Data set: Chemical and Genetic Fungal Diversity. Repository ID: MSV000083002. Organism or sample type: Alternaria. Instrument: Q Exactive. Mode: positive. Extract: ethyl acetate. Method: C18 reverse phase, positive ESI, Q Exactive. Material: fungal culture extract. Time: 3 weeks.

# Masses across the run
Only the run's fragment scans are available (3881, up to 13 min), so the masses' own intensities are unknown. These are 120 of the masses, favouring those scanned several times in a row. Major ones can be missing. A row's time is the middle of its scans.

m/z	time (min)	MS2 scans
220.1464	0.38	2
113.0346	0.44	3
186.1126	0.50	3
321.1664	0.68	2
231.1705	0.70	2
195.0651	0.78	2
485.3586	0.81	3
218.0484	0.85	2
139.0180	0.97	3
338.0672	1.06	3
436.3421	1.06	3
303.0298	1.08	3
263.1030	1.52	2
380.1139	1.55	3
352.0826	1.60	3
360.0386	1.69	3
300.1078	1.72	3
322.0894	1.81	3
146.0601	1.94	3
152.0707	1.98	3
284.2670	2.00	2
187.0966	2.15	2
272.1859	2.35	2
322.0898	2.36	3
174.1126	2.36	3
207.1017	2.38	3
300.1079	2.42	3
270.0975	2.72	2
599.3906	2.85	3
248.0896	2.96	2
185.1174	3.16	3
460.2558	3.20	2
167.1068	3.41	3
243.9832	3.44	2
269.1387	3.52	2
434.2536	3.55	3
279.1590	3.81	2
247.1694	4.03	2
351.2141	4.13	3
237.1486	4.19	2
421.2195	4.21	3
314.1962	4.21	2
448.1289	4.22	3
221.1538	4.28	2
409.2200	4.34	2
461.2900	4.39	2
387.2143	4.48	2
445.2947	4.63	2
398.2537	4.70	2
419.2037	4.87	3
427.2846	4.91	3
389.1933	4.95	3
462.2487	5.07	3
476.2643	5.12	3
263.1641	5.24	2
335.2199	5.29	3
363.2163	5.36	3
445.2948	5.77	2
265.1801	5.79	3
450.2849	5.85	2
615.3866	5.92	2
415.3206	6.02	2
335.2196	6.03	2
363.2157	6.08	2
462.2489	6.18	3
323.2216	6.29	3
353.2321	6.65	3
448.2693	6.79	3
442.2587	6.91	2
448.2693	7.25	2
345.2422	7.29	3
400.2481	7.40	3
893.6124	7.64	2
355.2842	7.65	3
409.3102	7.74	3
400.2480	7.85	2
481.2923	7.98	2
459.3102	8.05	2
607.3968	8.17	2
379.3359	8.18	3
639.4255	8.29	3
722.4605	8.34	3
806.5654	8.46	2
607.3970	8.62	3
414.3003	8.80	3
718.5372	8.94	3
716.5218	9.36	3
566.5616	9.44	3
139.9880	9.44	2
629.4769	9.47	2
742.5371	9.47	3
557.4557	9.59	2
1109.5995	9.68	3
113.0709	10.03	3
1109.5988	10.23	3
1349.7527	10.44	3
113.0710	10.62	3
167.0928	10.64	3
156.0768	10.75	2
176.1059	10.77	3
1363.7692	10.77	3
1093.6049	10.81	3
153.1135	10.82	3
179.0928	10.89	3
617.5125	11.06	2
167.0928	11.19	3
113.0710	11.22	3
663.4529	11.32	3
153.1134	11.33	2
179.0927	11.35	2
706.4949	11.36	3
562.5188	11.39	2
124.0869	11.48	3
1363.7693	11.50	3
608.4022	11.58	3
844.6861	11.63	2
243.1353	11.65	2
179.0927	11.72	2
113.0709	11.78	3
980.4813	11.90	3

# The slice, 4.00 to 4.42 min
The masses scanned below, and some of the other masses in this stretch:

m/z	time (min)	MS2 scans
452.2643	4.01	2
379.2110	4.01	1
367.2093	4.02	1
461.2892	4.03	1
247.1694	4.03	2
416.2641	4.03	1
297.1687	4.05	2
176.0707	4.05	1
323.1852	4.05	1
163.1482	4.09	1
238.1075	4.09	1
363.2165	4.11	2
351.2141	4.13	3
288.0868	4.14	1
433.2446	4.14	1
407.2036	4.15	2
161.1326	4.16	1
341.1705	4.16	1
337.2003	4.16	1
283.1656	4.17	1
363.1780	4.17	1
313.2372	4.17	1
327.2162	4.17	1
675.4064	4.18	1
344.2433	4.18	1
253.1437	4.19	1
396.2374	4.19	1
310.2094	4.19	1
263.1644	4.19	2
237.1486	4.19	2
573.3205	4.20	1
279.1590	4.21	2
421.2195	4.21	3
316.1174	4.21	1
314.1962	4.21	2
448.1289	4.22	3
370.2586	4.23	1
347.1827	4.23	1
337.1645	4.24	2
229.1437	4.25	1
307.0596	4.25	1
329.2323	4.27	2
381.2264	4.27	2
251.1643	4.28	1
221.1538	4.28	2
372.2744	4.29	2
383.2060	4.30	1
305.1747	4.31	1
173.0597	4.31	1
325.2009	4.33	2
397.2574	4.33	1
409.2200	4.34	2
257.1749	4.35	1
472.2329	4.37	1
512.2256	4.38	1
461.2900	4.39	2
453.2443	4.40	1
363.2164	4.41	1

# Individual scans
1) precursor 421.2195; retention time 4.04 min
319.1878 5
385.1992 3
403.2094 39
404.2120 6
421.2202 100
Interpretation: Ion C21H34NaO7+, likely [M+Na]+ of C21H34O7; structure open. Confidence 0.97.
Annotated peaks: 421.2202 C21H34NaO7+ (precursor); 403.2094 C21H32NaO6+; 319.1878 C17H28NaO4+

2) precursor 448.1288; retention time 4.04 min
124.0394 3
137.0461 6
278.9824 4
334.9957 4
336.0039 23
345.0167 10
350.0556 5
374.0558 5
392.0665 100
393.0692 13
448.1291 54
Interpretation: Likely metal adduct ion. Confidence 0.50.

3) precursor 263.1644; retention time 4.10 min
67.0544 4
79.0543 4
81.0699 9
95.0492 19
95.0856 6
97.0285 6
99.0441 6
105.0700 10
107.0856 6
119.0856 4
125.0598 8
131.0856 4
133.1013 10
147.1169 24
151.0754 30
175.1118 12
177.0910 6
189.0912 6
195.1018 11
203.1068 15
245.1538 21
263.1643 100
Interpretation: Ion formula C16H23O3+; adduct and structure open. Confidence 1.00.
Ranked candidates for C16H24O4 [M+H-H2O]+: CC1CCCC=CC2CC(O)CC2C(O)C=CC(=O)O1 (28%); not listed (72%)
Annotated peaks: 263.1643 C16H23O3+ (precursor); 245.1538 C16H21O2+; 203.1068 C13H15O2+; 195.1018 C11H15O3+; 189.0912 C12H13O2+; 177.0910 C11H13O2+; 175.1118 C12H15O+; 151.0754 C9H11O2+; 147.1169 C11H15+; 131.0856 C10H11+; 125.0598 C7H9O2+; 119.0856 C9H11+; 107.0856 C8H11+; 105.0700 C8H9+; 99.0441 C5H7O2+; 97.0285 C5H5O2+; 95.0856 C7H11+; 95.0492 C6H7O+; 81.0699 C6H9+; 79.0543 C6H7+; 67.0544 C5H7+

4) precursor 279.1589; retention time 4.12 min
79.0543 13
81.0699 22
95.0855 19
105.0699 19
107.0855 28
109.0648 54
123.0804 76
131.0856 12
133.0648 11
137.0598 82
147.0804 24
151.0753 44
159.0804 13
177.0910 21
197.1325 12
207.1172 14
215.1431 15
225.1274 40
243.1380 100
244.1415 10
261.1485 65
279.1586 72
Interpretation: Ion formula C16H23O4+; adduct and structure open. Confidence 1.00.
Annotated peaks: 279.1586 C16H23O4+ (precursor); 261.1485 C16H21O3+; 243.1380 C16H19O2+; 225.1274 C16H17O+; 215.1431 C15H19O+; 207.1172 C16H15+; 197.1325 C15H17+; 177.0910 C11H13O2+; 159.0804 C11H11O+; 151.0753 C9H11O2+; 147.0804 C10H11O+; 137.0598 C8H9O2+; 133.0648 C9H9O+; 131.0856 C10H11+; 123.0804 C8H11O+; 109.0648 C7H9O+; 107.0855 C8H11+; 105.0699 C8H9+; 95.0855 C7H11+; 81.0699 C6H9+; 79.0543 C6H7+

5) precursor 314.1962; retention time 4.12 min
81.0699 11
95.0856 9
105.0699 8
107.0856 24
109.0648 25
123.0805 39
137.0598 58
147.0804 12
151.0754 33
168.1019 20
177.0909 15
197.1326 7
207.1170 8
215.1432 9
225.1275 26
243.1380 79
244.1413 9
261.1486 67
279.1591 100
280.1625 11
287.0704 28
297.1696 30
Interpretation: Ion formula C16H28NO5+; adduct and structure open. Confidence 0.99.
Annotated peaks: 297.1696 C16H25O5+; 279.1591 C16H23O4+; 261.1486 C16H21O3+; 243.1380 C16H19O2+; 225.1275 C16H17O+; 215.1432 C15H19O+; 197.1326 C15H17+; 168.1019 C9H14NO2+; 151.0754 C9H11O2+; 147.0804 C10H11O+; 137.0598 C8H9O2+; 123.0805 C8H11O+; 109.0648 C7H9O+; 107.0856 C8H11+; 105.0699 C8H9+; 95.0856 C7H11+; 81.0699 C6H9+

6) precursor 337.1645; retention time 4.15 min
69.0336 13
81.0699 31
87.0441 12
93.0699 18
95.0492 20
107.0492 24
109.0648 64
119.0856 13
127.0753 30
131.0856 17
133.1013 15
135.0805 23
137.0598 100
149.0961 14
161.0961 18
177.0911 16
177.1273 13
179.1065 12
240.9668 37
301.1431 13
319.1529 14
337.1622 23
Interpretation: Ion C18H25O6+, likely [M+H]+ of C18H24O6; structure open. Confidence 0.88.
Annotated peaks: 337.1622 C18H25O6+ (precursor); 301.1431 C18H21O4+; 179.1065 C11H15O2+; 177.1273 C12H17O+; 177.0911 C11H13O2+; 161.0961 C11H13O+; 149.0961 C10H13O+; 137.0598 C8H9O2+; 135.0805 C9H11O+; 131.0856 C10H11+; 127.0753 C7H11O2+; 119.0856 C9H11+; 109.0648 C7H9O+; 107.0492 C7H7O+; 95.0492 C6H7O+; 93.0699 C7H9+; 87.0441 C4H7O2+; 81.0699 C6H9+; 69.0336 C4H5O+

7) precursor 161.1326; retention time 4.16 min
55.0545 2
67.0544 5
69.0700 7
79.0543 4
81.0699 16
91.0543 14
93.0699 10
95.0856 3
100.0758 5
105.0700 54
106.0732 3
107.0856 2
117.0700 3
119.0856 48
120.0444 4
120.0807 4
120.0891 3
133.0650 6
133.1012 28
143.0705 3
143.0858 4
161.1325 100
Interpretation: Ion formula C12H17+; adduct and structure open. Confidence 0.99.
Annotated peaks: 161.1325 C12H17+ (precursor); 119.0856 C9H11+; 117.0700 C9H9+; 107.0856 C8H11+; 105.0700 C8H9+; 95.0856 C7H11+; 93.0699 C7H9+; 91.0543 C7H7+; 81.0699 C6H9+; 79.0543 C6H7+; 69.0700 C5H9+; 67.0544 C5H7+

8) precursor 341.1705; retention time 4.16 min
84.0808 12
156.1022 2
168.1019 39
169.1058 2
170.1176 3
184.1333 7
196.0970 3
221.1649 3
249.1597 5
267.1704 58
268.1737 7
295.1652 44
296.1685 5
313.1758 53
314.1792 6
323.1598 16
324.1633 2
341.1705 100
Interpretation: Ion C16H25N2O6+, likely [M+H]+ of C16H24N2O6; structure open. Confidence 0.87.
Annotated peaks: 341.1705 C16H25N2O6+ (precursor); 323.1598 C16H23N2O5+; 313.1758 C15H25N2O5+; 295.1652 C15H23N2O4+; 267.1704 C14H23N2O3+; 249.1597 C14H21N2O2+; 221.1649 C13H21N2O+; 196.0970 C10H14NO3+; 184.1333 C10H18NO2+; 170.1176 C9H16NO2+; 168.1019 C9H14NO2+; 84.0808 C5H10N+

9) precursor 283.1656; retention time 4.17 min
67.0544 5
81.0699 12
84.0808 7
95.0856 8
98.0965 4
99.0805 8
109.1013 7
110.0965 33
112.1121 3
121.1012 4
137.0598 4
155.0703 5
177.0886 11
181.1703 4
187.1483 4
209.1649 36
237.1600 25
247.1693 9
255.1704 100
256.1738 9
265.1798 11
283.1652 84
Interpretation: Ion C14H23N2O4+, likely [M+H]+ of C14H22N2O4; structure open. Confidence 0.82. Likely class: Carboxylic acids and derivatives.
Annotated peaks: 283.1652 C14H23N2O4+ (precursor); 255.1704 C13H23N2O3+; 237.1600 C13H21N2O2+; 209.1649 C12H21N2O+; 155.0703 C8H11O3+; 110.0965 C7H12N+; 109.1013 C8H13+; 99.0805 C6H11O+; 95.0856 C7H11+; 84.0808 C5H10N+; 81.0699 C6H9+; 67.0544 C5H7+

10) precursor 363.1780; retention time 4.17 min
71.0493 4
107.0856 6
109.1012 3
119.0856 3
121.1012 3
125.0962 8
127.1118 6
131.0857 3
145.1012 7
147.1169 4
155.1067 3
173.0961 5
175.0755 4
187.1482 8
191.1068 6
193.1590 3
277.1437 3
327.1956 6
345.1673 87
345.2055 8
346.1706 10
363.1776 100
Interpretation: Ion C18H28NaO6+, likely [M+Na]+ of C18H28O6; structure open. Confidence 0.91.
Annotated peaks: 363.1776 C18H28NaO6+ (precursor); 345.1673 C18H26NaO5+; 191.1068 C12H15O2+; 187.1482 C14H19+; 175.0755 C11H11O2+; 173.0961 C12H13O+; 147.1169 C11H15+; 145.1012 C11H13+; 127.1118 C8H15O+; 125.0962 C8H13O+; 107.0856 C8H11+; 71.0493 C4H7O+

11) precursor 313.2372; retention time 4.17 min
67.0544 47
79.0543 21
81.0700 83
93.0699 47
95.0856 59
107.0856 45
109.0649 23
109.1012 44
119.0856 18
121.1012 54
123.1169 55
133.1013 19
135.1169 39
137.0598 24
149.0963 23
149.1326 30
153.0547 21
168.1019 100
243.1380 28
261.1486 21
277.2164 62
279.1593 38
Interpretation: Losses from the precursor: 2 H2O to 277.2164. By mass alone: 149.1326 C11H17+, 135.1169 C10H15+, 123.1169 C9H15+, 109.1012 C8H13+, 109.0649 C7H9O+, 107.0856 C8H11+, 95.0856 C7H11+, 93.0699 C7H9+, 81.0700 C6H9+, 79.0543 C6H7+, 67.0544 C5H7+.

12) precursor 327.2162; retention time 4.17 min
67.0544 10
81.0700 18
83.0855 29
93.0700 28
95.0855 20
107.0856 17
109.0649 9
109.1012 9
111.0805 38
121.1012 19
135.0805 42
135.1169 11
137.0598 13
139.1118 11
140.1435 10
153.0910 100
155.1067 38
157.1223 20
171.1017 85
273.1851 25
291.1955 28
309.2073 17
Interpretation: Ion formula C18H31O5+; adduct and structure open. Confidence 1.00.
Annotated peaks: 291.1955 C18H27O3+; 273.1851 C18H25O2+; 171.1017 C9H15O3+; 157.1223 C9H17O2+; 155.1067 C9H15O2+; 153.0910 C9H13O2+; 139.1118 C9H15O+; 137.0598 C8H9O2+; 135.1169 C10H15+; 135.0805 C9H11O+; 111.0805 C7H11O+; 109.1012 C8H13+; 109.0649 C7H9O+; 107.0856 C8H11+; 95.0855 C7H11+; 93.0700 C7H9+; 83.0855 C6H11+; 81.0700 C6H9+; 67.0544 C5H7+

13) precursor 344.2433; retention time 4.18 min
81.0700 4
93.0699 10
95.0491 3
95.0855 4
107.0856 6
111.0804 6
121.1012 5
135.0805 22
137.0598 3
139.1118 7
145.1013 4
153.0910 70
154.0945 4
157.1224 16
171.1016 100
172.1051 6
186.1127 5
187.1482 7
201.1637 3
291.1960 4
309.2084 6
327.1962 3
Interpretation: Ion C18H34NO5+, likely [M+NH4]+ of C18H30O5; structure open. Confidence 0.97.
Annotated peaks: 291.1960 C18H27O3+; 187.1482 C14H19+; 186.1127 C9H16NO3+; 171.1016 C9H15O3+; 157.1224 C9H17O2+; 153.0910 C9H13O2+; 145.1013 C11H13+; 139.1118 C9H15O+; 135.0805 C9H11O+; 111.0804 C7H11O+; 107.0856 C8H11+; 93.0699 C7H9+

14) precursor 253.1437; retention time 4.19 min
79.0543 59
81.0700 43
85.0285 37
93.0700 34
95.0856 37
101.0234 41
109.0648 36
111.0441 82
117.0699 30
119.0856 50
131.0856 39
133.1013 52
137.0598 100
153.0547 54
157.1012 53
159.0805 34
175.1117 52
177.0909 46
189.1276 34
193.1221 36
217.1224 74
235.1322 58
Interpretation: Ion formula C14H21O4+; adduct and structure open. Confidence 1.00.
Annotated peaks: 235.1322 C14H19O3+; 217.1224 C14H17O2+; 193.1221 C12H17O2+; 189.1276 C13H17O+; 177.0909 C11H13O2+; 175.1117 C12H15O+; 159.0805 C11H11O+; 157.1012 C12H13+; 153.0547 C8H9O3+; 137.0598 C8H9O2+; 131.0856 C10H11+; 119.0856 C9H11+; 117.0699 C9H9+; 111.0441 C6H7O2+; 109.0648 C7H9O+; 101.0234 C4H5O3+; 95.0856 C7H11+; 93.0700 C7H9+; 85.0285 C4H5O2+; 81.0700 C6H9+; 79.0543 C6H7+

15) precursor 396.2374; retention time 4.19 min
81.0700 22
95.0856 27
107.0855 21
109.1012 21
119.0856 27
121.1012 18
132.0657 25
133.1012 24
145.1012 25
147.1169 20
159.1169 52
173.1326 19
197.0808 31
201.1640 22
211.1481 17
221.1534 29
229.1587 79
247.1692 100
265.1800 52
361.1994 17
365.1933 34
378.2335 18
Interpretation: Ion formula C21H34NO6+; adduct and structure open. Confidence 0.99.
Annotated peaks: 265.1800 C16H25O3+; 247.1692 C16H23O2+; 229.1587 C16H21O+; 221.1534 C14H21O2+; 211.1481 C16H19+; 201.1640 C15H21+; 197.0808 C10H13O4+; 173.1326 C13H17+; 159.1169 C12H15+; 147.1169 C11H15+; 145.1012 C11H13+; 132.0657 C5H10NO3+; 119.0856 C9H11+; 109.1012 C8H13+; 107.0855 C8H11+; 95.0856 C7H11+; 81.0700 C6H9+

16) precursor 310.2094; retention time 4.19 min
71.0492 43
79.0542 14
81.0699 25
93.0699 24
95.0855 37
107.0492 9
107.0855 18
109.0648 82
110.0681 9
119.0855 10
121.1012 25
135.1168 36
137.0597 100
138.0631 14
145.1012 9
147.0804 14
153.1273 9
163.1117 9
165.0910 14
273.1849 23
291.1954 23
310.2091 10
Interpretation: Ion formula C18H29O4+; adduct and structure open. What was isolated is the M+1 isotope of that ion. Confidence 0.96.

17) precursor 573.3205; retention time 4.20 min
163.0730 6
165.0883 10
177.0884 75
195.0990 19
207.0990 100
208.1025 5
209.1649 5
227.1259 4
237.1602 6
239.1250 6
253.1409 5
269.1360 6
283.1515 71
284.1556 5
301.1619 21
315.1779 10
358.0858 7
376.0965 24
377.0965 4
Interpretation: Tentative composition C36H45O6+. Another ion of the same compound would help confirm this. Some main peaks are unassigned, so the spectrum may be mixed.

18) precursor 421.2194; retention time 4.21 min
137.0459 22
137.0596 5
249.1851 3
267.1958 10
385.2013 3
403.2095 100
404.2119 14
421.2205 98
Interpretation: Ion C21H34NaO7+, likely [M+Na]+ of C21H34O7; structure open. Confidence 0.92.
Annotated peaks: 421.2205 C21H34NaO7+ (precursor); 403.2095 C21H32NaO6+; 267.1958 C16H27O3+; 137.0596 C8H9O2+

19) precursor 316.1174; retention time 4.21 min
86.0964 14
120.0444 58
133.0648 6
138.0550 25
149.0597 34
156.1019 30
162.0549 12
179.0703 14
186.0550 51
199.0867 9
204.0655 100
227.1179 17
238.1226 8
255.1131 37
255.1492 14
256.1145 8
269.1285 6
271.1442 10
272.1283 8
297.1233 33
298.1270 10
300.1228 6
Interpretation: Tentative composition C17H18NO5+. Confidence 0.78.
Annotated peaks: 272.1283 C16H18NO3+; 238.1226 C16H16NO+; 204.0655 C11H10NO3+; 186.0550 C11H8NO2+; 179.0703 C10H11O3+; 162.0549 C9H8NO2+; 149.0597 C9H9O2+; 138.0550 C7H8NO2+; 133.0648 C9H9O+; 120.0444 C7H6NO+; 86.0964 C5H12N+

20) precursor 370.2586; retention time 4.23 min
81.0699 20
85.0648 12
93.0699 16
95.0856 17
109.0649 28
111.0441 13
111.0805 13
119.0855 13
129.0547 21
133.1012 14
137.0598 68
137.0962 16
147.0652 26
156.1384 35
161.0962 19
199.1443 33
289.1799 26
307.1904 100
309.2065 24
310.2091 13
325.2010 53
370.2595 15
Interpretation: Ion formula C20H36NO5+; adduct and structure open. Confidence 0.99.
Annotated peaks: 370.2595 C20H36NO5+ (precursor); 325.2010 C18H29O5+; 309.2065 C18H29O4+; 307.1904 C18H27O4+; 289.1799 C18H25O3+; 161.0962 C11H13O+; 156.1384 C9H18NO+; 147.0652 C6H11O4+; 137.0962 C9H13O+; 137.0598 C8H9O2+; 129.0547 C6H9O3+; 119.0855 C9H11+; 111.0805 C7H11O+; 111.0441 C6H7O2+; 109.0649 C7H9O+; 95.0856 C7H11+; 93.0699 C7H9+; 85.0648 C5H9O+; 81.0699 C6H9+

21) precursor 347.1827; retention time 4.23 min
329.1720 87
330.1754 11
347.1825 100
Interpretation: Ion C18H28NaO5+, likely [M+Na]+ of C18H28O5; structure open. Confidence 0.96.
Ranked candidates for C18H28O5 [M+Na]+: Hymeglusin, CC(=CC(=O)O)C=C(C)CC(C)CCCCC1OC(=O)C1CO (12%); CCC1C(=O)CC(O)C1C=CC(O)CC=CCCCCC(=O)O (7%); CCC(O)C=CC1C(O)CC(=O)C1CC=CCCCCC(=O)O (4%); CCC=CCC1C(O)CC(=O)C1C=CC(O)CCCCC(=O)O (4%); not listed (73%)
Annotated peaks: 347.1825 C18H28NaO5+ (precursor); 329.1720 C18H26NaO4+

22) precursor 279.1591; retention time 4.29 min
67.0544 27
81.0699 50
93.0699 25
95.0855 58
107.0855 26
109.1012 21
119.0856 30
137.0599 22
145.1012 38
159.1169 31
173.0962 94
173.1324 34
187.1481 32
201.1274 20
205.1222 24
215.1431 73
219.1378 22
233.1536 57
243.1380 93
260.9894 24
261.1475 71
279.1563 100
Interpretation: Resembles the [M+H]+ spectrum of parthenolide (C=C1C(=O)OC2C1CCC(C)=CCCC1(C)OC21, m/z 249.1485); the precursor differs by +CH2O. 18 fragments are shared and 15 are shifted. So [M+H]+ of C16H22O4. Treat the relationship as a lead only.
Annotated peaks: 279.1563 C16H23O4+ (precursor); 243.1380 C16H19O2+; 233.1536 C15H21O2+; 219.1378 C14H19O2+; 215.1431 C15H19O+; 205.1222 C13H17O2+; 201.1274 C14H17O+; 187.1481 C14H19+; 173.0962 C12H13O+; 159.1169 C12H15+; 145.1012 C11H13+; 137.0599 C8H9O2+; 119.0856 C9H11+; 109.1012 C8H13+; 107.0855 C8H11+; 95.0855 C7H11+; 93.0699 C7H9+; 81.0699 C6H9+; 67.0544 C5H7+

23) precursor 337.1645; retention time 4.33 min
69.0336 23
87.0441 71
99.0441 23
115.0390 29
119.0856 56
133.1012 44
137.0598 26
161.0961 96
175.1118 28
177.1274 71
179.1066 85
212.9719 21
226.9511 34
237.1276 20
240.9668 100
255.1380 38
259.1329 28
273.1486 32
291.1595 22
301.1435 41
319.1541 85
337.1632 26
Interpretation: Ion C18H25O6+, likely [M+H]+ of C18H24O6; structure open. Confidence 0.74.
Ranked candidates for C18H24O6 [M+H]+: Dihydrotetrodecamycin, CC1OC(=O)C2=C1OC1C(O)C3(O)CCCCC3C(C)(C2=O)C1C (5%); CC(CCC(=O)O)C1=CCC2(C)OC3=C(CC12)C(=O)C(O)CC3O (in silico) (3%); not listed (92%)
Annotated peaks: 337.1632 C18H25O6+ (precursor); 319.1541 C18H23O5+; 301.1435 C18H21O4+; 291.1595 C17H23O4+; 273.1486 C17H21O3+; 259.1329 C16H19O3+; 255.1380 C17H19O2+; 237.1276 C17H17O+; 179.1066 C11H15O2+; 177.1274 C12H17O+; 175.1118 C12H15O+; 161.0961 C11H13O+; 137.0598 C8H9O2+; 119.0856 C9H11+; 115.0390 C5H7O3+; 99.0441 C5H7O2+; 87.0441 C4H7O2+; 69.0336 C4H5O+

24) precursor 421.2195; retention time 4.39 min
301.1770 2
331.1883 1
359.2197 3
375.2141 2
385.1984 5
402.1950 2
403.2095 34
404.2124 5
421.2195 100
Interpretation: Ion C21H34NaO7+, likely [M+Na]+ of C21H34O7; structure open. Confidence 0.96.
Annotated peaks: 421.2195 C21H34NaO7+ (precursor); 403.2095 C21H32NaO6+; 375.2141 C20H32NaO5+; 359.2197 C20H32NaO4+; 301.1770 C17H26NaO3+

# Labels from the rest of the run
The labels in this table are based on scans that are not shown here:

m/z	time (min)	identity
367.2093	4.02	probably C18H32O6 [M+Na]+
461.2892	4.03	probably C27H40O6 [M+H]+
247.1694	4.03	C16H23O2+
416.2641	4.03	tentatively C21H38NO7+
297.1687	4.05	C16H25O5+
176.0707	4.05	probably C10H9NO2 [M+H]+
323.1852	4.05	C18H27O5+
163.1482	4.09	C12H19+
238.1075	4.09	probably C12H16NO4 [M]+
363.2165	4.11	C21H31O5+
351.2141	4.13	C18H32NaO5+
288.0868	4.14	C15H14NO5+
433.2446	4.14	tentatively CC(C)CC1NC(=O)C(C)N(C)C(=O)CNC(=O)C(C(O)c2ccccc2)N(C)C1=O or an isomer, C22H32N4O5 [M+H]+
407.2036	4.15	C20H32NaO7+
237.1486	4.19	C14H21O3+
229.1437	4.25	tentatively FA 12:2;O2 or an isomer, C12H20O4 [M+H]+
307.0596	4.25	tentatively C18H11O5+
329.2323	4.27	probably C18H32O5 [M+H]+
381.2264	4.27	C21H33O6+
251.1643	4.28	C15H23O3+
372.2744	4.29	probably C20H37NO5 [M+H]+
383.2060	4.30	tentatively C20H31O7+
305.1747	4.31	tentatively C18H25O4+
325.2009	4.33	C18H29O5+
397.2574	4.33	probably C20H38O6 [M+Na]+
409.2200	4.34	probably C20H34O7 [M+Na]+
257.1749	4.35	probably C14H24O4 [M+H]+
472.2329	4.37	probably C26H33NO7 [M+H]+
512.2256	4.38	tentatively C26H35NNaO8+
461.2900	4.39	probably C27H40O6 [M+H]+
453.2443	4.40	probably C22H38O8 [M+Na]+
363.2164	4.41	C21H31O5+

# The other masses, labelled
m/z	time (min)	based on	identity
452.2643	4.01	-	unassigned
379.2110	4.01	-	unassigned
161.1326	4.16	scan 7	C12H17+
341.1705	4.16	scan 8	probably C16H24N2O6 [M+H]+
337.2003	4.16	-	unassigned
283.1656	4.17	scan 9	probably C14H22N2O4 [M+H]+
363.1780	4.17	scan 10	probably C18H28O6 [M+Na]+
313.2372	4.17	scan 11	unassigned
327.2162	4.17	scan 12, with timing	probably [M+H]+ of the molecule that gives 344.2433 (C18H30O5)
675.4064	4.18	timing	probably [2M+Na]+ of the molecule that gives 344.2433 (C18H30O5)
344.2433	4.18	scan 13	probably C18H30O5 [M+NH4]+
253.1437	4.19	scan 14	C14H21O4+
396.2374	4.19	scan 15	C21H34NO6+
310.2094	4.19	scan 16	perhaps an isotope peak of C18H29O4+
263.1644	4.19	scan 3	C16H23O3+
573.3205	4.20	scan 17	tentatively C36H45O6+ (the spectrum may be mixed)
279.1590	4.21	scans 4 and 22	probably C16H22O4 [M+H]+
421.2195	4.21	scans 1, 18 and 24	probably C21H34O7 [M+Na]+
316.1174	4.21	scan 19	tentatively C17H18NO5+
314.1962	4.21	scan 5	C16H28NO5+
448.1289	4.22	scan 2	probably a metal adduct ion
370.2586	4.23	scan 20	C20H36NO5+
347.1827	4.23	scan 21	probably C18H28O5 [M+Na]+
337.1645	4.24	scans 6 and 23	probably C18H24O6 [M+H]+
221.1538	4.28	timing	probably [M+H-2H2O]+ of the molecule that gives 257.1749 (C14H24O4)
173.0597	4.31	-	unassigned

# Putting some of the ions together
- At 4.18 min, 3 masses probably come from one molecule, C18H30O5: 344.2433 [M+NH4]+, 327.2162 [M+H]+ and 675.4064 [2M+Na]+.
- At 4.35 min, 2 masses probably come from one molecule, C14H24O4: 257.1749 [M+H]+ and 221.1538 [M+H-2H2O]+.